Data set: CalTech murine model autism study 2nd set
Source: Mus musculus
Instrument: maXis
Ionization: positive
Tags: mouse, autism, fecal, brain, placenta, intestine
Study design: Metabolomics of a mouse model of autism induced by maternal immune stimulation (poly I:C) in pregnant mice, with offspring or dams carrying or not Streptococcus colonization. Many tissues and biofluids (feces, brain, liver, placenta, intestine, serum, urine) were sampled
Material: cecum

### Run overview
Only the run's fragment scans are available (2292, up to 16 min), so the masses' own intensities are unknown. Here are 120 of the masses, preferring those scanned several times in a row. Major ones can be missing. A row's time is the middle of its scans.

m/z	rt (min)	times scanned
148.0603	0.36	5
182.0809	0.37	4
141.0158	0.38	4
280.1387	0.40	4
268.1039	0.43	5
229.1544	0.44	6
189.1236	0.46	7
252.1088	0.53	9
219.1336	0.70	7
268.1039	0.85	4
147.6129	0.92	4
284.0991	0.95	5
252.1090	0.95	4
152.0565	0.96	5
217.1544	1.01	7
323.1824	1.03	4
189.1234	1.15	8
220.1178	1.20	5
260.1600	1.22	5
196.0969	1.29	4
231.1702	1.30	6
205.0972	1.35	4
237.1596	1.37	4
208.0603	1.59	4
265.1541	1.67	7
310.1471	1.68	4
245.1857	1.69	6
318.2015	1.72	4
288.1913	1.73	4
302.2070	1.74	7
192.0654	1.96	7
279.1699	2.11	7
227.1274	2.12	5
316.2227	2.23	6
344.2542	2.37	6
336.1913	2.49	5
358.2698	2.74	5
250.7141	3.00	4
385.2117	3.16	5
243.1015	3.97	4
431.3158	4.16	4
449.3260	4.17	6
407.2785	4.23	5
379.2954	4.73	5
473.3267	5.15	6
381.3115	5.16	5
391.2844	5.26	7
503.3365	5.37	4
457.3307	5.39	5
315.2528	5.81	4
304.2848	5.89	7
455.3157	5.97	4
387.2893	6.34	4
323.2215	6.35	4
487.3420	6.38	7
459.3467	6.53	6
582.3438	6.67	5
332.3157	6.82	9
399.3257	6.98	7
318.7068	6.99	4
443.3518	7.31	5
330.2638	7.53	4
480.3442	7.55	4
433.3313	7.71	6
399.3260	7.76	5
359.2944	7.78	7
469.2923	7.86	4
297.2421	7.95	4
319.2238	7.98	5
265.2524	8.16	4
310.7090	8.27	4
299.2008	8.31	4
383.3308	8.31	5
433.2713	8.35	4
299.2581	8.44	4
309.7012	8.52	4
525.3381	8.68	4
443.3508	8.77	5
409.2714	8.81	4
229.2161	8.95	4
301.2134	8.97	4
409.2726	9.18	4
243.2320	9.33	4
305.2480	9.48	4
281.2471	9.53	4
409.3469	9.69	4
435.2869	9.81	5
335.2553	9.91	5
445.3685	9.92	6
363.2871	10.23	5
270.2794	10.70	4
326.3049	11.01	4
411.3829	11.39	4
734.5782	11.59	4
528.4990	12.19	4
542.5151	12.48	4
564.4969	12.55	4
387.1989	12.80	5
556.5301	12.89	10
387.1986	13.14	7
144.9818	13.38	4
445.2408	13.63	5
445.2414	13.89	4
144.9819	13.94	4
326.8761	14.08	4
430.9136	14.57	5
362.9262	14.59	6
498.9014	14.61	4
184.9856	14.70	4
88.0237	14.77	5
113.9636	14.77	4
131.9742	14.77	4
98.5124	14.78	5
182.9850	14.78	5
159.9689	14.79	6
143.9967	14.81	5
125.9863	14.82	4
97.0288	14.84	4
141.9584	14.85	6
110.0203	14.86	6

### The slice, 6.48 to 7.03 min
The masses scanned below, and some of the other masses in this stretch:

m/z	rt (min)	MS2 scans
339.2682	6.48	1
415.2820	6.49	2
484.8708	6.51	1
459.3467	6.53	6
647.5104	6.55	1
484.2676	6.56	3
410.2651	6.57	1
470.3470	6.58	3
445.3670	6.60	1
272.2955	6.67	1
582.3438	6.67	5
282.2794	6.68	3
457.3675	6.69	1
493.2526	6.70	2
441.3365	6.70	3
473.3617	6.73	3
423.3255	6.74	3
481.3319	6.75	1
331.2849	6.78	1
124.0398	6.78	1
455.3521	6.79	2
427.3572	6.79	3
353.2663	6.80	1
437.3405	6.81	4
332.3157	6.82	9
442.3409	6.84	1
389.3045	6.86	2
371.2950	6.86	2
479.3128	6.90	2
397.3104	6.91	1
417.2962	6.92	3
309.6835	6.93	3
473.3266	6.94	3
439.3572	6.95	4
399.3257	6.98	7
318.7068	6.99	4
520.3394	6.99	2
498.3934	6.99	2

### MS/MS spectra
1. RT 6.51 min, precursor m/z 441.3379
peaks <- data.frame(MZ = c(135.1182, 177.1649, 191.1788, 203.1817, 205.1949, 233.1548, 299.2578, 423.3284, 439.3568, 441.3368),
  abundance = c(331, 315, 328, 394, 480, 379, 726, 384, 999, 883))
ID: Composition C29H45O3+; not identified further.
Fragment ions: m/z 441.3368 C29H45O3+ (precursor) | m/z 423.3284 C29H43O2+ | m/z 299.2578 C18H35O3+ | m/z 233.1548 C15H21O2+ | m/z 205.1949 C15H25+ | m/z 191.1788 C14H23+ | m/z 177.1649 C13H21+

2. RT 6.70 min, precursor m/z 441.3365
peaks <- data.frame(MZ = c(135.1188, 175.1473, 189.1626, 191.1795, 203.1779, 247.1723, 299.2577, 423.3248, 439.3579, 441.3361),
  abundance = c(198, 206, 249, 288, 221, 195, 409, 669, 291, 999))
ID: Composition C29H45O3+; not identified further.
Fragment ions: m/z 441.3361 C29H45O3+ (precursor) | m/z 423.3248 C29H43O2+ | m/z 299.2577 C18H35O3+ | m/z 191.1795 C14H23+ | m/z 189.1626 C14H21+ | m/z 175.1473 C13H19+

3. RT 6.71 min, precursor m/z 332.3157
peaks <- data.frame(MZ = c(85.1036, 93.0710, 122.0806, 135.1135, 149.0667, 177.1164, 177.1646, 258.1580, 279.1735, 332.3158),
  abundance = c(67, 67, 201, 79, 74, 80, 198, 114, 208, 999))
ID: Ion formula probably C19H42NO3+. A better scan would help confirm this.

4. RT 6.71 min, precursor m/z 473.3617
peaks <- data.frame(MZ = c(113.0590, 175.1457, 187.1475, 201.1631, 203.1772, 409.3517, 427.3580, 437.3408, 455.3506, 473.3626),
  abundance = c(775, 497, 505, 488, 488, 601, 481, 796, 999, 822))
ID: C30H49O4+; most likely C30H48O4 as [M+H]+. No structure assigned.
Chance of each structure for C30H48O4 [M+H]+: Maslinic acid, CC1(C)CCC2(C(=O)O)CCC3(C)C(=CCC4C5(C)CC(O)C(O)C(C)(C)C5CCC43C)C2C1, p=0.16 | alphitolic acid, C=C(C)C1CCC2(C(=O)O)CCC3(C)C(CCC4C5(C)CC(O)C(O)C(C)(C)C5CCC43C)C12, p=0.10 | Echinocystic acid, CC1(C)CCC2(C(=O)O)C(O)CC3(C)C(=CCC4C5(C)CCC(O)C(C)(C)C5CCC43C)C2C1, p=0.09 | Rubifolic acid, CC1C(CO)CCC2(C(=O)O)CCC3(C)C(=CCC4C5(C)CCC(O)C(C)(C)C5CCC43C)C12, p=0.05 | mesembryanthemoidigenic acid, CC1(CO)CCC2(C(=O)O)CCC3(C)C(=CCC4C5(C)CCC(O)C(C)(C)C5CCC43C)C2C1, p=0.05 | other, p=0.55
Fragment ions: m/z 473.3626 C30H49O4+ (precursor) | m/z 455.3506 C30H47O3+ | m/z 437.3408 C30H45O2+ | m/z 427.3580 C29H47O2+ | m/z 201.1631 C15H21+ | m/z 187.1475 C14H19+ | m/z 113.0590 C6H9O2+

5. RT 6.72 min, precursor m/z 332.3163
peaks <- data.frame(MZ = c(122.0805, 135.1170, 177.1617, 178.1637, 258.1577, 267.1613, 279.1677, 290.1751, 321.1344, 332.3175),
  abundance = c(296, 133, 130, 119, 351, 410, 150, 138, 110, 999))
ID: Ion formula probably C19H42NO3+. A better scan would help confirm this.

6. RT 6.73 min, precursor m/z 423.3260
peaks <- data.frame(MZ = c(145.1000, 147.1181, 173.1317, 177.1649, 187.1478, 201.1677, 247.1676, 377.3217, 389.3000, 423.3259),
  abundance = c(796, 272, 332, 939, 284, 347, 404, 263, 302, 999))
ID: Ion formula probably C29H43O2+.

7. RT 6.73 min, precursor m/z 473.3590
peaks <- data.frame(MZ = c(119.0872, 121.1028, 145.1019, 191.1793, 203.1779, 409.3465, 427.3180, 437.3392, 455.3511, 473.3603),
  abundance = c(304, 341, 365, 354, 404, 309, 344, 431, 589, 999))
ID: Ion formula probably C30H49O4+. A better scan would help confirm this.
Chance of each structure for C30H48O4 [M+H]+: Echinocystic acid, CC1(C)CCC2(C(=O)O)C(O)CC3(C)C(=CCC4C5(C)CCC(O)C(C)(C)C5CCC43C)C2C1, p=0.16 | Triptotriterpenic acid A, CC1(C(=O)O)CC(O)C2(C)CCC3(C)C(=CCC4C5(C)CCC(O)C(C)(C)C5CCC43C)C2C1, p=0.07 | Pomolic acid, CC1CCC2(C(=O)O)CCC3(C)C(=CCC4C5(C)CCC(O)C(C)(C)C5CCC43C)C2C1(C)O, p=0.05 | other, p=0.72
Fragment ions: m/z 473.3603 C30H49O4+ (precursor) | m/z 455.3511 C30H47O3+ | m/z 437.3392 C30H45O2+ | m/z 427.3180 C28H43O3+ | m/z 409.3465 C29H45O+ | m/z 203.1779 C15H23+ | m/z 191.1793 C14H23+ | m/z 145.1019 C11H13+

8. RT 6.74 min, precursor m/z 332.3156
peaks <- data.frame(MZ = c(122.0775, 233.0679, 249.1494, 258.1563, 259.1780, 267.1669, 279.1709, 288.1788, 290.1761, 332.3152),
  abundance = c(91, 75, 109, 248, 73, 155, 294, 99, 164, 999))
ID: Ion formula probably C19H42NO3+. A better scan would help confirm this.

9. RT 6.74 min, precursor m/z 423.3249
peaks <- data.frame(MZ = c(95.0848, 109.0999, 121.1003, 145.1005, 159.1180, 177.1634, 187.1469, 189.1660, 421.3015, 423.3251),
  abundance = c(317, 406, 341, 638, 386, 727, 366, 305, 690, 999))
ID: Ion formula probably C29H43O2+.

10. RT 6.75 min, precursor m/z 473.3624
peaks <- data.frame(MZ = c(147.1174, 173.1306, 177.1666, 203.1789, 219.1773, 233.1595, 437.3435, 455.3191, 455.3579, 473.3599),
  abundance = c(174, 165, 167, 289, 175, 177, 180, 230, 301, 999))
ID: Composition C30H49O4+; not identified further.

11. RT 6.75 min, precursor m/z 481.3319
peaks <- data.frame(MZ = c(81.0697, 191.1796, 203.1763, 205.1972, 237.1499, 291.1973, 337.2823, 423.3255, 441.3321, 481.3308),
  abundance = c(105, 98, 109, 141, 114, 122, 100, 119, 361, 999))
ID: Ion formula probably C29H46NaO4+. Another ion of the same compound would help confirm this.
Fragment ions: m/z 481.3308 C29H46NaO4+ (precursor) | m/z 291.1973 C18H27O3+ | m/z 237.1499 C14H21O3+ | m/z 191.1796 C14H23+ | m/z 81.0697 C6H9+

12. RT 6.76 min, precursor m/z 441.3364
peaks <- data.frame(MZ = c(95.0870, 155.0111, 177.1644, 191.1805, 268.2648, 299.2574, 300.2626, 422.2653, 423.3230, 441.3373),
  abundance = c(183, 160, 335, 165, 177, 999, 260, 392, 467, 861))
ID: Composition C29H45O3+; not identified further.
Fragment ions: m/z 441.3373 C29H45O3+ (precursor) | m/z 423.3230 C29H43O2+ | m/z 299.2574 C18H35O3+ | m/z 191.1805 C14H23+ | m/z 177.1644 C13H21+

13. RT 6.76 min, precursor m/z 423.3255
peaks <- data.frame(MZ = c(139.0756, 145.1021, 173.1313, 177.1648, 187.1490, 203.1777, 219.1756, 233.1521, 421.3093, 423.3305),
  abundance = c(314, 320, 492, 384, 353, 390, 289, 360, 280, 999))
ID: Low-mass fragments fit 145.1021 C11H13+.

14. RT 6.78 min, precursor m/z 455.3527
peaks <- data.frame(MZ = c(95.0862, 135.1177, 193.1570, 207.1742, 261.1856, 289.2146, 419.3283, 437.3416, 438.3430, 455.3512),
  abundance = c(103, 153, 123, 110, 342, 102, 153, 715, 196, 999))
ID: Appears at about the same time as scan 4, and together they fit one molecule, C30H48O4, as [M+H]+ there and [M+H-H2O]+ here. That would make the ion C30H47O3+.
Fragment ions: m/z 455.3512 C30H47O3+ (precursor) | m/z 437.3416 C30H45O2+ | m/z 419.3283 C30H43O+ | m/z 289.2146 C19H29O2+ | m/z 261.1856 C17H25O2+ | m/z 207.1742 C14H23O+ | m/z 135.1177 C10H15+ | m/z 95.0862 C7H11+

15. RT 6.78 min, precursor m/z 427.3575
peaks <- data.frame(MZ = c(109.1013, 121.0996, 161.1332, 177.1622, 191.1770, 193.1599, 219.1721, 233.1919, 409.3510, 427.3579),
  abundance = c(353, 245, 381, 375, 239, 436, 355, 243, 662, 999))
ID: Composition C29H47O2+; not identified further.

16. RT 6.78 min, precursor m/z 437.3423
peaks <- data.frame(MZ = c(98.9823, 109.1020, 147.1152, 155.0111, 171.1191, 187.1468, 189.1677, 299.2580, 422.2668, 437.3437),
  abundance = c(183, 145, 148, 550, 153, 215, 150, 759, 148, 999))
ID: Ion formula probably C30H45O2+. Some main peaks are unassigned, so the spectrum may be mixed.

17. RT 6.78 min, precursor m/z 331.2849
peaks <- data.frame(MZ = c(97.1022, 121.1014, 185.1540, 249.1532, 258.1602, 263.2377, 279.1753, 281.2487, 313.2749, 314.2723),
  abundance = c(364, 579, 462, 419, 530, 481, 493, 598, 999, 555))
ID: Composition C19H39O4+; not identified further. Some main peaks are unassigned, so the spectrum may be mixed.

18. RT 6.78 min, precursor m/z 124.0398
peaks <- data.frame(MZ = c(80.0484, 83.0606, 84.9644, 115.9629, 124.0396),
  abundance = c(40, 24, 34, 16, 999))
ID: [M+H]+ of C6H5NO2; best candidate, uncertain: nicotinic acid, O=C(O)c1cccnc1.

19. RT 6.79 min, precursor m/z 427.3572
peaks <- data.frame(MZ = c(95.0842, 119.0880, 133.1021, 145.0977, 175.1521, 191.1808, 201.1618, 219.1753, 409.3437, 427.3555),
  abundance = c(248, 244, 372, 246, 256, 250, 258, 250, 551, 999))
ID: Composition C29H47O2+; not identified further.

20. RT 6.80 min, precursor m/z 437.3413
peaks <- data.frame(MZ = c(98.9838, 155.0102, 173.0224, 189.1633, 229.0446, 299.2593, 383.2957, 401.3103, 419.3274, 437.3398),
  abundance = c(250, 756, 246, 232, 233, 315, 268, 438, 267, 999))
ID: Composition C30H45O2+; not identified further.

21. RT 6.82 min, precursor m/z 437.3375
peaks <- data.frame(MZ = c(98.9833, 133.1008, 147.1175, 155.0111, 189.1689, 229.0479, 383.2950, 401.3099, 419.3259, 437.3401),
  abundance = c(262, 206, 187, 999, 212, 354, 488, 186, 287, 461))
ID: Mass differences fit H2O to 419.3259. Low-mass fragments fit 147.1175 C11H15+, 133.1008 C10H13+. Formula candidates: C23H50O5P+, score 0.14.

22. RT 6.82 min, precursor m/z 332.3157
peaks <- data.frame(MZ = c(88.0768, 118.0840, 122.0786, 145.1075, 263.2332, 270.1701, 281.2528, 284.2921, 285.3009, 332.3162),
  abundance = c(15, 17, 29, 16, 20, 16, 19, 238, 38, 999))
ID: Ion formula probably C19H42NO3+.

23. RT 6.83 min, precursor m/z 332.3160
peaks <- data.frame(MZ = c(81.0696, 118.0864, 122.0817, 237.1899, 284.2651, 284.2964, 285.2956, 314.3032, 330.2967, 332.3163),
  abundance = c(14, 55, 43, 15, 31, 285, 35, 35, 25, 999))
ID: Composition C19H42NO3+; not identified further. A better scan would help confirm this.
Fragment ions: m/z 332.3163 C19H42NO3+ (precursor) | m/z 314.3032 C19H40NO2+ | m/z 284.2964 C18H38NO+ | m/z 122.0817 C4H12NO3+ | m/z 118.0864 C5H12NO2+ | m/z 81.0696 C6H9+

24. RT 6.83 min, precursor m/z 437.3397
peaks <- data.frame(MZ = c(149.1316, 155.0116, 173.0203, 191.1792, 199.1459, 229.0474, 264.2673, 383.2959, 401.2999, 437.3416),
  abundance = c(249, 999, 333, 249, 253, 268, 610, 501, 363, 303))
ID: Ion formula probably C30H45O2+. A better scan would help confirm this.

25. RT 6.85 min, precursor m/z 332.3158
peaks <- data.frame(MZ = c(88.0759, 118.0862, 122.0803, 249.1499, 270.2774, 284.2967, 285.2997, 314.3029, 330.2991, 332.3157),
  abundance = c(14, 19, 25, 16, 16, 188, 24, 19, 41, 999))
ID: Composition C19H42NO3+; not identified further. A better scan would help confirm this.
Fragment ions: m/z 332.3157 C19H42NO3+ (precursor) | m/z 284.2967 C18H38NO+ | m/z 270.2774 C17H36NO+ | m/z 122.0803 C4H12NO3+ | m/z 118.0862 C5H12NO2+ | m/z 88.0759 C4H10NO+

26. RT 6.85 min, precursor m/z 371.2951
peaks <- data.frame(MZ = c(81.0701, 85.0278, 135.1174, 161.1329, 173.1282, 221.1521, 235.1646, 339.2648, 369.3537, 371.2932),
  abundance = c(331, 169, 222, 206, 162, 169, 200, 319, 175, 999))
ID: Ion formula probably C25H39O2+.

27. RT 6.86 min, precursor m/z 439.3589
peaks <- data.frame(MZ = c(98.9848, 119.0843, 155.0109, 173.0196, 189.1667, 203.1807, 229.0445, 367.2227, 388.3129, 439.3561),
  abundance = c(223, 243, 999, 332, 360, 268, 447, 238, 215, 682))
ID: Ion formula probably C30H47O2+. Some main peaks are unassigned, so the spectrum may be mixed.

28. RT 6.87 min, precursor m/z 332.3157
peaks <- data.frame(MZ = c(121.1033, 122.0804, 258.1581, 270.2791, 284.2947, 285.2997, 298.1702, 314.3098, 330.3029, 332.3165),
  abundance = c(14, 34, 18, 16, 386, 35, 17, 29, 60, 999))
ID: Composition C19H42NO3+; not identified further. A better scan would help confirm this.
Fragment ions: m/z 332.3165 C19H42NO3+ (precursor) | m/z 284.2947 C18H38NO+ | m/z 270.2791 C17H36NO+ | m/z 122.0804 C4H12NO3+

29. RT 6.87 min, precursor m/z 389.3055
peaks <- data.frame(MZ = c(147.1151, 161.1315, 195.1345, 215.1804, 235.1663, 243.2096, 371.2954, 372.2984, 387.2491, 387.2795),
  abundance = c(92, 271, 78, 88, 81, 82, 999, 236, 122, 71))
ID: C25H41O3+; most likely C25H40O3 as [M+H]+. No structure assigned.
Fragment ions: m/z 371.2954 C25H39O2+ | m/z 243.2096 C18H27+ | m/z 215.1804 C16H23+ | m/z 161.1315 C12H17+

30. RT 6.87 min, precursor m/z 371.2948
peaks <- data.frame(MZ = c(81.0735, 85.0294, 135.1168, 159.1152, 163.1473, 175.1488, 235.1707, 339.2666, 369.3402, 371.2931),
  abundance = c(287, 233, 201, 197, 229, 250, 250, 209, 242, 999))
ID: Composition C25H39O2+; not identified further.

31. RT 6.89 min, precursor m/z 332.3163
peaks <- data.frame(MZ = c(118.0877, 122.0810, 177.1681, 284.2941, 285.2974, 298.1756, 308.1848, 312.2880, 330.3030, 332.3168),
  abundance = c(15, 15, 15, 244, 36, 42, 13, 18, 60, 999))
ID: Ion formula probably C19H42NO3+.
Fragment ions: m/z 332.3168 C19H42NO3+ (precursor) | m/z 284.2941 C18H38NO+ | m/z 122.0810 C4H12NO3+

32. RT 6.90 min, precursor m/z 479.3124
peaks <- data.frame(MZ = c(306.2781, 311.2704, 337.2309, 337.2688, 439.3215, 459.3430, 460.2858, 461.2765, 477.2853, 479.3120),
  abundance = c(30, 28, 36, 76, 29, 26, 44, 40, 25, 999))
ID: Ion formula probably C26H43N2O6+. A better scan would help confirm this.

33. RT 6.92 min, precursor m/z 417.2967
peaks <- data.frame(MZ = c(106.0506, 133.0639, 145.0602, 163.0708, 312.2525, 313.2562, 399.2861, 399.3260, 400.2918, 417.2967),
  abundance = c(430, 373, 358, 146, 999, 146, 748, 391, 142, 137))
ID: C21H41N2O6+; most likely C21H40N2O6 as [M+H]+. No structure assigned.
Chance of each structure for C21H40N2O6 [M+H]+: CCCCCCCCCCCCCC(O)CC(=O)NCC(=O)NC(CO)C(=O)O (in silico), p=0.13 | CC(C)CCCCCCCCCCC(O)CC(=O)NCC(=O)NC(CO)C(=O)O (in silico), p=0.05 | other, p=0.82
Fragment ions: m/z 417.2967 C21H41N2O6+ (precursor) | m/z 399.2861 C21H39N2O5+ | m/z 312.2525 C18H34NO3+ | m/z 163.0708 C5H11N2O4+ | m/z 145.0602 C5H9N2O3+ | m/z 133.0639 C9H9O+ | m/z 106.0506 C3H8NO3+

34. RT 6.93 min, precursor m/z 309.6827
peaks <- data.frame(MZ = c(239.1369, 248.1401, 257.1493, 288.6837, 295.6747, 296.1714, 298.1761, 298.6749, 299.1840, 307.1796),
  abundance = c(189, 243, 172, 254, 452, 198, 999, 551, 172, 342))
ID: No confident match or formula.

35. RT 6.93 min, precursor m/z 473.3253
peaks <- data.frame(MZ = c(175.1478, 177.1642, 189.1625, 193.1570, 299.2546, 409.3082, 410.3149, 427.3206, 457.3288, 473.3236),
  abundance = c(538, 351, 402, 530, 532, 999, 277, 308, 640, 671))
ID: C29H45O5+; most likely C29H44O5 as [M+H]+. No structure assigned.

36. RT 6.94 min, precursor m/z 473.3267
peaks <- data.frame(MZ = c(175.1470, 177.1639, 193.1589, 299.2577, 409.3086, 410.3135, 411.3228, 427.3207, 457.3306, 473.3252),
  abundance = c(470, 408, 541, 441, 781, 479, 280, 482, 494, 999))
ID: C29H45O5+; most likely C29H44O5 as [M+H]+. No structure assigned.
Fragment ions: m/z 473.3252 C29H45O5+ (precursor) | m/z 427.3207 C28H43O3+ | m/z 411.3228 C28H43O2+ | m/z 409.3086 C28H41O2+ | m/z 299.2577 C18H35O3+ | m/z 193.1589 C13H21O+ | m/z 177.1639 C13H21+ | m/z 175.1470 C13H19+

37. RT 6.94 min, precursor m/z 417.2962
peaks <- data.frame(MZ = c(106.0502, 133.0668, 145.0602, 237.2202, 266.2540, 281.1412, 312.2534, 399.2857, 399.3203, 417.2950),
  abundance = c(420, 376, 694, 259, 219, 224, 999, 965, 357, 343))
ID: Ion formula probably C21H41N2O6+.
Fragment ions: m/z 417.2950 C21H41N2O6+ (precursor) | m/z 399.2857 C21H39N2O5+ | m/z 312.2534 C18H34NO3+ | m/z 237.2202 C16H29O+ | m/z 145.0602 C5H9N2O3+ | m/z 106.0502 C3H8NO3+

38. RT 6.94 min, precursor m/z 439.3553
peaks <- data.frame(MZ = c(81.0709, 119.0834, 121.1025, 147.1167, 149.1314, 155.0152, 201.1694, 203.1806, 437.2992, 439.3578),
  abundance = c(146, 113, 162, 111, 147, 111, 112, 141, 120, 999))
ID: Composition C30H47O2+; not identified further.

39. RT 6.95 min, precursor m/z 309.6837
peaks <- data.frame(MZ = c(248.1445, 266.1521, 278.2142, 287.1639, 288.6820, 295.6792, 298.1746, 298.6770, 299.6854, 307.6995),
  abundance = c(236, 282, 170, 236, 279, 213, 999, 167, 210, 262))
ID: Not annotated.

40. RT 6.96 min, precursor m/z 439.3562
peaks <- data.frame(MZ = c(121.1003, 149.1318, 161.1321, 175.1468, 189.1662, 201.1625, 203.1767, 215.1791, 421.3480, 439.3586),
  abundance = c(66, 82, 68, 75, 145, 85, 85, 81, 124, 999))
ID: Composition C30H47O2+; not identified further.
Fragment ions: m/z 439.3586 C30H47O2+ (precursor) | m/z 421.3480 C30H45O+ | m/z 215.1791 C16H23+ | m/z 201.1625 C15H21+ | m/z 161.1321 C12H17+ | m/z 149.1318 C11H17+ | m/z 121.1003 C9H13+

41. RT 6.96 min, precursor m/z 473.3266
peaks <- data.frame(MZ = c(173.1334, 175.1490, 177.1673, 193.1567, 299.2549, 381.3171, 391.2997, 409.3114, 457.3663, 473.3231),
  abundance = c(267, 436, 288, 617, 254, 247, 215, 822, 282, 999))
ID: C29H45O5+; most likely C29H44O5 as [M+H]+. No structure assigned.
Fragment ions: m/z 473.3231 C29H45O5+ (precursor) | m/z 409.3114 C28H41O2+ | m/z 391.2997 C28H39O+ | m/z 381.3171 C27H41O+ | m/z 175.1490 C13H19+ | m/z 173.1334 C13H17+

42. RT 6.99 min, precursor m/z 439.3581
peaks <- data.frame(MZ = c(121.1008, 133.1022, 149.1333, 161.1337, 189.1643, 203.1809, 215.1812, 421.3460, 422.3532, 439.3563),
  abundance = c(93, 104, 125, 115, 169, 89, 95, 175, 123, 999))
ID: Composition C30H47O2+; not identified further.
Fragment ions: m/z 422.3532 C30H46O+• | m/z 421.3460 C30H45O+ | m/z 215.1812 C16H23+ | m/z 203.1809 C15H23+ | m/z 189.1643 C14H21+ | m/z 161.1337 C12H17+ | m/z 149.1333 C11H17+ | m/z 133.1022 C10H13+ | m/z 121.1008 C9H13+

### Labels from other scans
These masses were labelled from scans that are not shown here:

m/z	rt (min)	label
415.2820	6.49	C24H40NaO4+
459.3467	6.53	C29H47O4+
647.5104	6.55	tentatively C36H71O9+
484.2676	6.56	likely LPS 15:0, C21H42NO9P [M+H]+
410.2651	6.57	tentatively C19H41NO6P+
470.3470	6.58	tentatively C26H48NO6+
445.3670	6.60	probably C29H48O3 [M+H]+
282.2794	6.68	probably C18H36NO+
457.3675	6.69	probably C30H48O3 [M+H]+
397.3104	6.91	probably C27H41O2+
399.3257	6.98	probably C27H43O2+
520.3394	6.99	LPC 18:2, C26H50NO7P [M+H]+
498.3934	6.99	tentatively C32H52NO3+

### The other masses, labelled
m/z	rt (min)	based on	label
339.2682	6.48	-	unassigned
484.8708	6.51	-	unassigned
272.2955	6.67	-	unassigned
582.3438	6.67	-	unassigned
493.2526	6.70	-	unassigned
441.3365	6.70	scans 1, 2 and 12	C29H45O3+
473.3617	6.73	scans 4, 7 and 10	probably C30H48O4 [M+H]+
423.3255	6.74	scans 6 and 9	tentatively C29H43O2+
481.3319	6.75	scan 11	tentatively C29H46NaO4+
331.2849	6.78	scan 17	probably C19H39O4+ (the spectrum may be mixed)
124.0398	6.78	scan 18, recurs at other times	tentatively nicotinic acid, C6H5NO2 [M+H]+ (perhaps background, or a peak's tail)
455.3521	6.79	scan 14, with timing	probably [M+H-H2O]+ of the molecule that gives 473.3617 (C30H48O4)
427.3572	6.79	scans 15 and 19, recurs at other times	probably C29H47O2+ (perhaps background, or a peak's tail)
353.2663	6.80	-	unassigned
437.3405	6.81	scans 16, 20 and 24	tentatively C30H45O2+ (the spectrum may be mixed)
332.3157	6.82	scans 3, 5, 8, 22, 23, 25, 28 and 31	tentatively C19H42NO3+
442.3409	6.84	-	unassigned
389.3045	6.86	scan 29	probably C25H40O3 [M+H]+
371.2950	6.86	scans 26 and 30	tentatively C25H39O2+
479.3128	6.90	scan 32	tentatively C26H43N2O6+
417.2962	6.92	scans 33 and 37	probably C21H40N2O6 [M+H]+
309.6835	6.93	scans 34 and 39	unassigned
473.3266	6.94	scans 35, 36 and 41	probably C29H44O5 [M+H]+
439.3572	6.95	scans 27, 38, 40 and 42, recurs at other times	tentatively C30H47O2+ (the spectrum may be mixed) (perhaps background, or a peak's tail)
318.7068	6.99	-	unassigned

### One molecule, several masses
- At 6.73 min, 2 masses probably come from one molecule, C30H48O4: 473.3617 [M+H]+ and 455.3521 [M+H-H2O]+.